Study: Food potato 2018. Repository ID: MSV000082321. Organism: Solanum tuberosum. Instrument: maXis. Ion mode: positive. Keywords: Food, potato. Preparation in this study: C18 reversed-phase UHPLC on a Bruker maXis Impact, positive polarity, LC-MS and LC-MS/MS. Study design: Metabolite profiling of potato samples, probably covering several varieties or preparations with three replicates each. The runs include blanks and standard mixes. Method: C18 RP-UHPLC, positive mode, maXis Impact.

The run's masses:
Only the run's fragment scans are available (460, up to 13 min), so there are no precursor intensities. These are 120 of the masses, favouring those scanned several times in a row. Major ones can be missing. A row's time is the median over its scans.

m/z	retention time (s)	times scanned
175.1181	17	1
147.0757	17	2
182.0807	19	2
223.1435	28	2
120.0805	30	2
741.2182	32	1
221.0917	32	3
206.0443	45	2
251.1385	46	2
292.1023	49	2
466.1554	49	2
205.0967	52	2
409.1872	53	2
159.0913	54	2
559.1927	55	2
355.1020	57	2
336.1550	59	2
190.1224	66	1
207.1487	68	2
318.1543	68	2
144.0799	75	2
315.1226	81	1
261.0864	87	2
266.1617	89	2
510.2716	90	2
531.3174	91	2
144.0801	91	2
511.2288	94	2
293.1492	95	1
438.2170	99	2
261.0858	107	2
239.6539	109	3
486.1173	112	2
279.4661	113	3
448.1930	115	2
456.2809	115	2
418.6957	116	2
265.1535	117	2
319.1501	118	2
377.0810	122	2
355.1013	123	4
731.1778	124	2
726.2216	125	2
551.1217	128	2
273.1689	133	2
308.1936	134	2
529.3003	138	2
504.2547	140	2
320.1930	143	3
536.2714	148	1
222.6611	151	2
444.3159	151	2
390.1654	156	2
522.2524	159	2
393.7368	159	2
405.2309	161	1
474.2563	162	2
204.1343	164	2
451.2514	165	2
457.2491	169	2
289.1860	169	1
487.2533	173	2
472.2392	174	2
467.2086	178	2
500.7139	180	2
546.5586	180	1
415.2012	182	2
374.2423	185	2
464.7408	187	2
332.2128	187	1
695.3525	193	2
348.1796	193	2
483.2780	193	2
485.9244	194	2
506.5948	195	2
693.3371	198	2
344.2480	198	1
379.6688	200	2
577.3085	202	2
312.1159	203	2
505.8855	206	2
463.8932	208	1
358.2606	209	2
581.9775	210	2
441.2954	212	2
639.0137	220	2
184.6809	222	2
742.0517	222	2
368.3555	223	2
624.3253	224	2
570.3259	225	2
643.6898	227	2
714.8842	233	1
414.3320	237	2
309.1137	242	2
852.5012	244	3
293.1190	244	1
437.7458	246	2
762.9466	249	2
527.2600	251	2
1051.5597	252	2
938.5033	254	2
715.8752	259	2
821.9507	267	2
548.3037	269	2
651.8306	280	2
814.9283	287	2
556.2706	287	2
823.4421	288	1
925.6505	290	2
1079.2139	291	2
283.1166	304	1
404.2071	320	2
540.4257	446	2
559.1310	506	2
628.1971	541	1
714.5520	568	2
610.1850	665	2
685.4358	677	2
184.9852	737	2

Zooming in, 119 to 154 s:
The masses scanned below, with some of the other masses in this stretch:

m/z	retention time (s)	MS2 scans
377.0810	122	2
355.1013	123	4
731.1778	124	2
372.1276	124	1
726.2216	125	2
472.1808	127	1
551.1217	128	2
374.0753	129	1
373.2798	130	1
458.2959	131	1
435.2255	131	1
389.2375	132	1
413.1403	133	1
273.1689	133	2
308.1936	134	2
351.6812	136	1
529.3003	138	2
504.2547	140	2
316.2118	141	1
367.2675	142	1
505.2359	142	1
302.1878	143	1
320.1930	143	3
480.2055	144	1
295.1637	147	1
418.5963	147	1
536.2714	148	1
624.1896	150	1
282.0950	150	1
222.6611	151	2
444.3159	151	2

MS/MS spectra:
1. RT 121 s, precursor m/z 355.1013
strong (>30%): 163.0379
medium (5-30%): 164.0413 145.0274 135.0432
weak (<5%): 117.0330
[M+H]+, C16H18O9, OC1C(O)CC(O)(C(=O)O)CC1OC(=O)C=Cc1ccc(O)c(O)c1, Chlorogenic Acid [level 2] The spectrum does not separate it from Cryptochlorogenic acid (O=C(C=Cc1ccc(O)c(O)c1)OC1C(O)CC(O)(C(=O)O)CC1O).
Fragment ions: m/z 163.0379 C9H7O3+; m/z 145.0274 C9H5O2+; m/z 135.0432 C8H7O2+; m/z 117.0330 C8H5O+

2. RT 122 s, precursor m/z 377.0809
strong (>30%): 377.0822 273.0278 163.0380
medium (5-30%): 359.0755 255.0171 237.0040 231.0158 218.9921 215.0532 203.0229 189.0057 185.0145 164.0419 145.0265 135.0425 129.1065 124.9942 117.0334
Appears at about the same time as scan 1, and the two masses fit one molecule, C16H18O9, as [M+H]+ there and [M+Na]+ here. Tentatively Chlorogenic Acid, O=C(C=Cc1ccc(O)c(O)c1)OC1CC(O)(C(=O)O)CC(O)C1O (C16H18O9, [M+Na]+). (p = 0.54).
Possible structures for C16H18O9 [M+Na]+ (probability): 0.54 Chlorogenic Acid, O=C(C=Cc1ccc(O)c(O)c1)OC1CC(O)(C(=O)O)CC(O)C1O; 0.13 Cryptochlorogenic acid, O=C(C=Cc1ccc(O)c(O)c1)OC1C(O)CC(O)(C(=O)O)CC1O; 0.05 1-Caffeoylquinic acid, O=C(C=Cc1ccc(O)c(O)c1)OC1(C(=O)O)CC(O)C(O)C(O)C1; 0.28 not listed
Fragment ions: m/z 377.0822 C16H18NaO9+ (precursor); m/z 359.0755 C16H16NaO8+ loss of H2O; m/z 163.0380 C9H7O3+; m/z 117.0334 C8H5O+

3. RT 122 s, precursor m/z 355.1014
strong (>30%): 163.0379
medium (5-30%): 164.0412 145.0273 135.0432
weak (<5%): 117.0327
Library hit: Chlorogenic Acid; C16H18O9; [M+H]+; O=C(C=Cc1ccc(O)c(O)c1)OC1CC(O)(C(=O)O)CC(O)C1O. The spectrum does not separate it from Cryptochlorogenic acid (O=C(C=Cc1ccc(O)c(O)c1)OC1C(O)CC(O)(C(=O)O)CC1O). (Organic oxygen compounds / Organooxygen compounds).
Fragment ions: m/z 163.0379 C9H7O3+; m/z 145.0273 C9H5O2+; m/z 135.0432 C8H7O2+; m/z 117.0327 C8H5O+

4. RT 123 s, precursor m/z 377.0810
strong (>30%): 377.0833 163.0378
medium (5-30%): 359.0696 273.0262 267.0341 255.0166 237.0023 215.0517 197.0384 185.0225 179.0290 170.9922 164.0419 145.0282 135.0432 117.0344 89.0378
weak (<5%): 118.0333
Appears at about the same time as scan 1, and together they fit one molecule, C16H18O9, as [M+H]+ there and [M+Na]+ here. Tentatively Chlorogenic Acid, O=C(C=Cc1ccc(O)c(O)c1)OC1CC(O)(C(=O)O)CC(O)C1O (C16H18O9, [M+Na]+). (p = 0.55).
Possible structures for C16H18O9 [M+Na]+ (probability): 0.55 Chlorogenic Acid, O=C(C=Cc1ccc(O)c(O)c1)OC1CC(O)(C(=O)O)CC(O)C1O; 0.13 Cryptochlorogenic acid, O=C(C=Cc1ccc(O)c(O)c1)OC1C(O)CC(O)(C(=O)O)CC1O; 0.05 1-Caffeoylquinic acid, O=C(C=Cc1ccc(O)c(O)c1)OC1(C(=O)O)CC(O)C(O)C(O)C1; 0.27 not listed
Fragment ions: m/z 377.0833 C16H18NaO9+ (precursor); m/z 359.0696 C16H16NaO8+ loss of H2O; m/z 215.0517 C7H12NaO6+; m/z 163.0378 C9H7O3+; m/z 145.0282 C9H5O2+; m/z 135.0432 C8H7O2+; m/z 117.0344 C8H5O+; m/z 89.0378 C7H5+

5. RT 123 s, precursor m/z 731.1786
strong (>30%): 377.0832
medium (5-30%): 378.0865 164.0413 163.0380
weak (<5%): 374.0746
Elutes with scan 1, and together they fit one molecule, C16H18O9, as [M+H]+ there and [2M+Na]+ here. The ion is then C32H36NaO18+.
Fragment ions: m/z 163.0380 C9H7O3+

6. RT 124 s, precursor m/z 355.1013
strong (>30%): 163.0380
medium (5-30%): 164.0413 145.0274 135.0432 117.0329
C16H18O9, seen as [M+H]+. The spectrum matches Chlorogenic Acid, O=C(C=Cc1ccc(O)c(O)c1)OC1CC(O)(C(=O)O)CC(O)C1O (MSI level 2). The isomer Cryptochlorogenic acid (O=C(C=Cc1ccc(O)c(O)c1)OC1C(O)CC(O)(C(=O)O)CC1O) fits about as well. Compound class: Organooxygen compounds.
Fragment ions: m/z 163.0380 C9H7O3+; m/z 145.0274 C9H5O2+; m/z 135.0432 C8H7O2+; m/z 117.0329 C8H5O+

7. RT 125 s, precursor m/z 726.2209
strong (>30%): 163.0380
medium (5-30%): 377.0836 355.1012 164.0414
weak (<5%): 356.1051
Elutes with scan 1, and together they fit one molecule, C16H18O9, as [M+H]+ there and [2M+NH4]+ here. [2M+NH4]+ of C16H18O9; a weak lead is Chlorogenic Acid, O=C(C=Cc1ccc(O)c(O)c1)OC1CC(O)(C(=O)O)CC(O)C1O or something close to it. This ion alone may not settle the call. (p = 0.66).
Fragment ions: m/z 377.0836 C18H17O9+; m/z 355.1012 C16H19O9+; m/z 163.0380 C9H7O3+

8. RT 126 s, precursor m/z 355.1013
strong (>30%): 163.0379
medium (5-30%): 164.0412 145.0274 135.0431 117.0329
Putatively Chlorogenic Acid (C16H18O9, [M+H]+): O=C(C=Cc1ccc(O)c(O)c1)OC1CC(O)(C(=O)O)CC(O)C1O Ambiguous: Cryptochlorogenic acid (O=C(C=Cc1ccc(O)c(O)c1)OC1C(O)CC(O)(C(=O)O)CC1O) fits too. (Organic oxygen compounds / Organooxygen compounds).
Fragment ions: m/z 163.0379 C9H7O3+; m/z 145.0274 C9H5O2+; m/z 135.0431 C8H7O2+; m/z 117.0329 C8H5O+

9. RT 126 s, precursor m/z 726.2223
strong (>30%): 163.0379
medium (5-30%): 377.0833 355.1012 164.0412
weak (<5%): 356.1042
Elutes with scan 1, and the two masses fit one molecule, C16H18O9, as [M+H]+ there and [2M+NH4]+ here. The ion is then C32H40NO18+.
Fragment ions: m/z 355.1012 C16H19O9+; m/z 163.0379 C9H7O3+

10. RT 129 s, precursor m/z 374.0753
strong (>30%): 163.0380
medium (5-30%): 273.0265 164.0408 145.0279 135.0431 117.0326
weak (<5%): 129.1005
No confident match or formula.

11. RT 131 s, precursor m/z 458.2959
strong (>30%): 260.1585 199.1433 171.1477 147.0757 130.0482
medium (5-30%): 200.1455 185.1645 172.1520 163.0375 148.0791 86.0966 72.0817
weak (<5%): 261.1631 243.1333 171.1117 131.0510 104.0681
[M+H]+ of C21H39N5O6; a weak lead is CCC(C)C(NC(=O)C(NC(=O)C(N)C(C)C)C(C)C)C(=O)NC(CCC(N)=O)C(=O)O or something close to it. (p = 0.52).
Fragment ions: m/z 260.1585 C11H22N3O4+; m/z 243.1333 C11H19N2O4+; m/z 199.1433 C10H19N2O2+; m/z 185.1645 C10H21N2O+; m/z 171.1477 C9H19N2O+; m/z 171.1117 C8H15N2O2+; m/z 163.0375 C9H7O3+; m/z 147.0757 C5H11N2O3+; m/z 86.0966 C5H12N+; m/z 72.0817 C4H10N+

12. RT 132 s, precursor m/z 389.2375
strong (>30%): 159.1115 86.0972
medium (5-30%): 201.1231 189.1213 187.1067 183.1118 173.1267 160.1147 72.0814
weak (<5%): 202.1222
Likely formula C17H32N4O6 ([M+H]+, ion C17H33N4O6+). (p = 0.82). Likely class: Polypeptides.
Possible structures for C17H32N4O6 [M+H]+ (probability): 0.10 CCC(C)C(NC(=O)C(N)CO)C(=O)NC(C(=O)NC(C)C(=O)O)C(C)C; 0.05 CC(C)CC(N)C(=O)NC(CO)C(=O)NC(C(=O)NC(C)C(=O)O)C(C)C (in silico); 0.03 CCC(C)C(N)C(=O)NC(CO)C(=O)NC(C(=O)NC(C)C(=O)O)C(C)C (in silico); 0.82 not listed
Fragment ions: m/z 202.1222 C13H16NO+; m/z 201.1231 C9H17N2O3+; m/z 189.1213 C8H17N2O3+; m/z 187.1067 C8H15N2O3+; m/z 183.1118 C9H15N2O2+; m/z 173.1267 C8H17N2O2+; m/z 159.1115 C7H15N2O2+; m/z 86.0972 C5H12N+; m/z 72.0814 C4H10N+

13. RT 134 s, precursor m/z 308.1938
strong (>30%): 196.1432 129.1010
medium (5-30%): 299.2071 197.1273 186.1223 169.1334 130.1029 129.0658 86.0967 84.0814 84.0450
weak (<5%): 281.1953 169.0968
By mass alone: 86.0967 C5H12N+, 84.0814 C5H10N+, 84.0450 C4H6NO+. Often a marker: 86.0967 (leucine or isoleucine immonium), 84.0814 (lysine or pipecolate immonium); isomers are possible. Candidate ion formulas, none certain: C16H26N3O3+, score 0.10.

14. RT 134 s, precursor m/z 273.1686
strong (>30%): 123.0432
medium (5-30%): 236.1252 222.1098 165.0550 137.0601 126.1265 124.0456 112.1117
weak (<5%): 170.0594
By mass alone: 126.1265 C8H16N+, 112.1117 C7H14N+.

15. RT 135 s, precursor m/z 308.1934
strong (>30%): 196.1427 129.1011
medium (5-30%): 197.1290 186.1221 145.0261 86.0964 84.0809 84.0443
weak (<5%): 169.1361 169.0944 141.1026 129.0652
By mass alone: 86.0964 C5H12N+, 84.0809 C5H10N+, 84.0443 C4H6NO+. Often a marker: 86.0964 (leucine or isoleucine immonium), 84.0809 (lysine or pipecolate immonium); isomers are possible.

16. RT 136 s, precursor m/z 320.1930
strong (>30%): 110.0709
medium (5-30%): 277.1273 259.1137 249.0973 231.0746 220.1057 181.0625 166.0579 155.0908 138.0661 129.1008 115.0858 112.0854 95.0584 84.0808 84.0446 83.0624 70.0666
Ion formula C15H27N3NaO3+; adduct and structure open. This ion alone may not settle the call. (p = 0.93).
Fragment ions: m/z 220.1057 C9H15N3NaO2+; m/z 166.0579 C5H9N3NaO2+; m/z 138.0661 C6H8N3O+; m/z 115.0858 C5H11N2O+; m/z 110.0709 C5H8N3+; m/z 95.0584 C3H8N2Na+; m/z 84.0808 C5H10N+; m/z 84.0446 C4H6NO+

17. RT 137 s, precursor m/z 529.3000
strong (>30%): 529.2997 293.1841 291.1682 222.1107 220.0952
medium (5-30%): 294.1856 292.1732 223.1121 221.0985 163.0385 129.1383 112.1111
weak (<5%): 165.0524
Likely formula C28H40N4O6 ([M+H]+, ion C28H41N4O6+). (p = 1.00). Likely class: Phenols.
Fragment ions: m/z 529.2997 C28H41N4O6+ (precursor); m/z 293.1841 C16H25N2O3+; m/z 222.1107 C12H16NO3+; m/z 220.0952 C12H14NO3+; m/z 163.0385 C9H7O3+; m/z 129.1383 C7H17N2+; m/z 112.1111 C7H14N+

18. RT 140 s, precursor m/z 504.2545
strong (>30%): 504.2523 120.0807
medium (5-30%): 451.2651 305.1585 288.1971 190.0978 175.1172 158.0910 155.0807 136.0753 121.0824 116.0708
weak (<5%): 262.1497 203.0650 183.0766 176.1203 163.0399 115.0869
Likely formula C23H33N7O6 ([M+H]+, ion C23H34N7O6+). (p = 0.89).
Possible structures for C23H33N7O6 [M+H]+ (probability): 0.22 CC(NC(=O)C1CCC(=O)N1)C(=O)NC(Cc1ccccc1)C(=O)NC(CCCNC(=N)N)C(=O)O (in silico); 0.78 not listed
Fragment ions: m/z 504.2523 C23H34N7O6+ (precursor); m/z 288.1971 C18H26NO2+; m/z 262.1497 C9H20N5O4+; m/z 190.0978 C10H12N3O+; m/z 183.0766 C8H11N2O3+; m/z 163.0399 C9H7O3+; m/z 158.0910 C6H12N3O2+; m/z 155.0807 C7H11N2O2+; m/z 136.0753 C8H10NO+; m/z 116.0708 C5H10NO2+; m/z 115.0869 C5H11N2O+

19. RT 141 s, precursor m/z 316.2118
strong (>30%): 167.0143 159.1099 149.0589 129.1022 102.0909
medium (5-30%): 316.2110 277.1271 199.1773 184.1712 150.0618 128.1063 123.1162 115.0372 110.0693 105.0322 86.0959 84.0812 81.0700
Likely formula C16H29NO5 ([M+H]+, ion C16H30NO5+). A better scan would help confirm this. (p = 0.85).
Possible structures for C16H29NO5 [M+H]+ (probability): 0.09 COC(=O)CCC(=O)OCCN1C(C)(C)CC(O)CC1(C)C; 0.03 CC1(C)CC(OC(=O)CCCC(=O)O)CC(C)(C)N1CCO (in silico); 0.88 not listed
Fragment ions: m/z 316.2110 C16H30NO5+ (precursor); m/z 149.0589 C9H9O2+; m/z 128.1063 C7H14NO+; m/z 123.1162 C9H15+; m/z 115.0372 C5H7O3+; m/z 105.0322 C7H5O+; m/z 102.0909 C5H12NO+; m/z 86.0959 C5H12N+; m/z 84.0812 C5H10N+; m/z 81.0700 C6H9+

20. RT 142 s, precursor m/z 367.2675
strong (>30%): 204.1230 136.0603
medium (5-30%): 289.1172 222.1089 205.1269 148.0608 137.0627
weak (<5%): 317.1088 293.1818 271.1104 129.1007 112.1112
Best ion formula, uncertain: C19H35N4O3+. A better scan would help confirm this.

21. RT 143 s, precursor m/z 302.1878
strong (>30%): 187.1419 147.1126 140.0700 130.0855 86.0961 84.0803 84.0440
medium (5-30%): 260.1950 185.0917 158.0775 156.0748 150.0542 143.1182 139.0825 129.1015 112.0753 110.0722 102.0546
By mass alone: 102.0546 C4H8NO2+, 86.0961 C5H12N+, 84.0803 C5H10N+. Often a marker: 86.0961 (leucine or isoleucine immonium), 84.0803 (lysine or pipecolate immonium); isomers are possible.

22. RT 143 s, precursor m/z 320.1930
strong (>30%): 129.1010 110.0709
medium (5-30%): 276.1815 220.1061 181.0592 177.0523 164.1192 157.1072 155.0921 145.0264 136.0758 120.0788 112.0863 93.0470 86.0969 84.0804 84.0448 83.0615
By mass alone: 86.0969 C5H12N+, 84.0804 C5H10N+, 84.0448 C4H6NO+, 83.0615 C4H7N2+.

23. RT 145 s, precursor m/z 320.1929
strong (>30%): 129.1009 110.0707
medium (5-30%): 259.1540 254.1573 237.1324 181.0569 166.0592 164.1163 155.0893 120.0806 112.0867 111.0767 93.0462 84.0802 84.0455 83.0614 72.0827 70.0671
By mass alone: 84.0802 C5H10N+, 84.0455 C4H6NO+, 83.0614 C4H7N2+. Often a marker: 84.0802 (lysine or pipecolate immonium); isomers are possible.

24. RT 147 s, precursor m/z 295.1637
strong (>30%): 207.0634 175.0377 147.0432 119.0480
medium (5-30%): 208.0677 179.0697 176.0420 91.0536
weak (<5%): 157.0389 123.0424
[M+H]+ of C15H22N2O4, probably Sinapoylputrescine, COc1cc(C=CC(=O)NCCCCN)cc(OC)c1O. (p = 0.77).
Possible structures for C15H22N2O4 [M+H]+ (probability): 0.77 Sinapoylputrescine, COc1cc(C=CC(=O)NCCCCN)cc(OC)c1O; 0.23 not listed
Fragment ions: m/z 207.0634 C11H11O4+ from *C(=O)C=Cc1cc(OC)c(O)c(OC)c1; m/z 179.0697 C10H11O3+ from *C=Cc1cc(OC)c(O)c(OC)c1; m/z 157.0389 C9H5N2O+; m/z 147.0432 C9H7O2+ coumaroyl acylium; m/z 123.0424 C7H7O2+; m/z 119.0480 C8H7O+; m/z 91.0536 C7H7+ benzyl/tropylium

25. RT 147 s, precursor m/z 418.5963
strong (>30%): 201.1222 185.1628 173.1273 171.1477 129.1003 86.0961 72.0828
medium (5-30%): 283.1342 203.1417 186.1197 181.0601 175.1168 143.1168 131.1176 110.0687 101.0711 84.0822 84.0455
By mass alone: 101.0711 C4H9N2O+, 86.0961 C5H12N+, 84.0455 C4H6NO+. Often a marker: 86.0961 (leucine or isoleucine immonium), 84.0455 (glutamate or glutamine fragment); isomers are possible.

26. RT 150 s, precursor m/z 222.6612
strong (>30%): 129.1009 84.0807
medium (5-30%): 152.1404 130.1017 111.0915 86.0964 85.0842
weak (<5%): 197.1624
No annotation.

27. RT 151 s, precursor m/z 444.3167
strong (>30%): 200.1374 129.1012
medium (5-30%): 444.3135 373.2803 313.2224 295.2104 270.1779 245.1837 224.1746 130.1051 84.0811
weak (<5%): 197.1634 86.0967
Likely formula C21H41N5O5 ([M+H]+, ion C21H42N5O5+). (p = 0.98).
Fragment ions: m/z 444.3135 C21H42N5O5+ (precursor); m/z 373.2803 C18H37N4O4+ loss of C3H5NO; m/z 313.2224 C15H29N4O3+; m/z 295.2104 C15H27N4O2+; m/z 224.1746 C12H22N3O+; m/z 200.1374 C9H18N3O2+; m/z 197.1634 C11H21N2O+; m/z 86.0967 C5H12N+; m/z 84.0811 C5H10N+

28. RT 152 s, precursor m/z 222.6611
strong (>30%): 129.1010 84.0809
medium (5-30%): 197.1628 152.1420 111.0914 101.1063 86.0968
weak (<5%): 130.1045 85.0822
No annotation.

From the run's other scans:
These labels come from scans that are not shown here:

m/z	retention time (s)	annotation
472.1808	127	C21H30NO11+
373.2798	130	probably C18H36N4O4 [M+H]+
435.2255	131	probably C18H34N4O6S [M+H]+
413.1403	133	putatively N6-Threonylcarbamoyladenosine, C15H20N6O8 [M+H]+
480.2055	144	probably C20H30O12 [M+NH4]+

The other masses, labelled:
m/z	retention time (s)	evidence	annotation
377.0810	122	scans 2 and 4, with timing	probably [M+Na]+ of the molecule that gives 355.1013 (putatively Chlorogenic Acid or an isomer)
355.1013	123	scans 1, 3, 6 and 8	putatively Chlorogenic Acid or an isomer, C16H18O9 [M+H]+
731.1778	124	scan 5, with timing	probably [2M+Na]+ of the molecule that gives 355.1013 (putatively Chlorogenic Acid or an isomer)
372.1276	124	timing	probably [M+NH4]+ of the molecule that gives 355.1013 (putatively Chlorogenic Acid or an isomer)
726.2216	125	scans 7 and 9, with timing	probably [2M+NH4]+ of the molecule that gives 355.1013 (putatively Chlorogenic Acid or an isomer)
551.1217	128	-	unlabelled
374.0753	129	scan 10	unlabelled
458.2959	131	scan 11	tentatively CCC(C)C(NC(=O)C(NC(=O)C(N)C(C)C)C(C)C)C(=O)NC(CCC(N)=O)C(=O)O or an isomer, C21H39N5O6 [M+H]+
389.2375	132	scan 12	probably C17H32N4O6 [M+H]+
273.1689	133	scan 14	unlabelled
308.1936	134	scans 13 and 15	unlabelled
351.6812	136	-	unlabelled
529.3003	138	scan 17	probably C28H40N4O6 [M+H]+
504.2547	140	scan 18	probably C23H33N7O6 [M+H]+
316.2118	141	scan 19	probably C16H29NO5 [M+H]+
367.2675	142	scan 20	tentatively C19H35N4O3+
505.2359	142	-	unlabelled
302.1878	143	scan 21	unlabelled
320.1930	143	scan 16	probably C15H27N3NaO3+
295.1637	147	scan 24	likely Sinapoylputrescine, C15H22N2O4 [M+H]+
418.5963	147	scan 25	unlabelled
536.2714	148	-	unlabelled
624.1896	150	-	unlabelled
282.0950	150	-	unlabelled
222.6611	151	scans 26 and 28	unlabelled
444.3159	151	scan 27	probably C21H41N5O5 [M+H]+

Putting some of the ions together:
- At 123 s, 5 masses probably come from one molecule, putatively Chlorogenic Acid or an isomer (C16H18O9): 355.1013 [M+H]+, 377.0810 [M+Na]+, 372.1276 [M+NH4]+, 731.1778 [2M+Na]+ and 726.2216 [2M+NH4]+.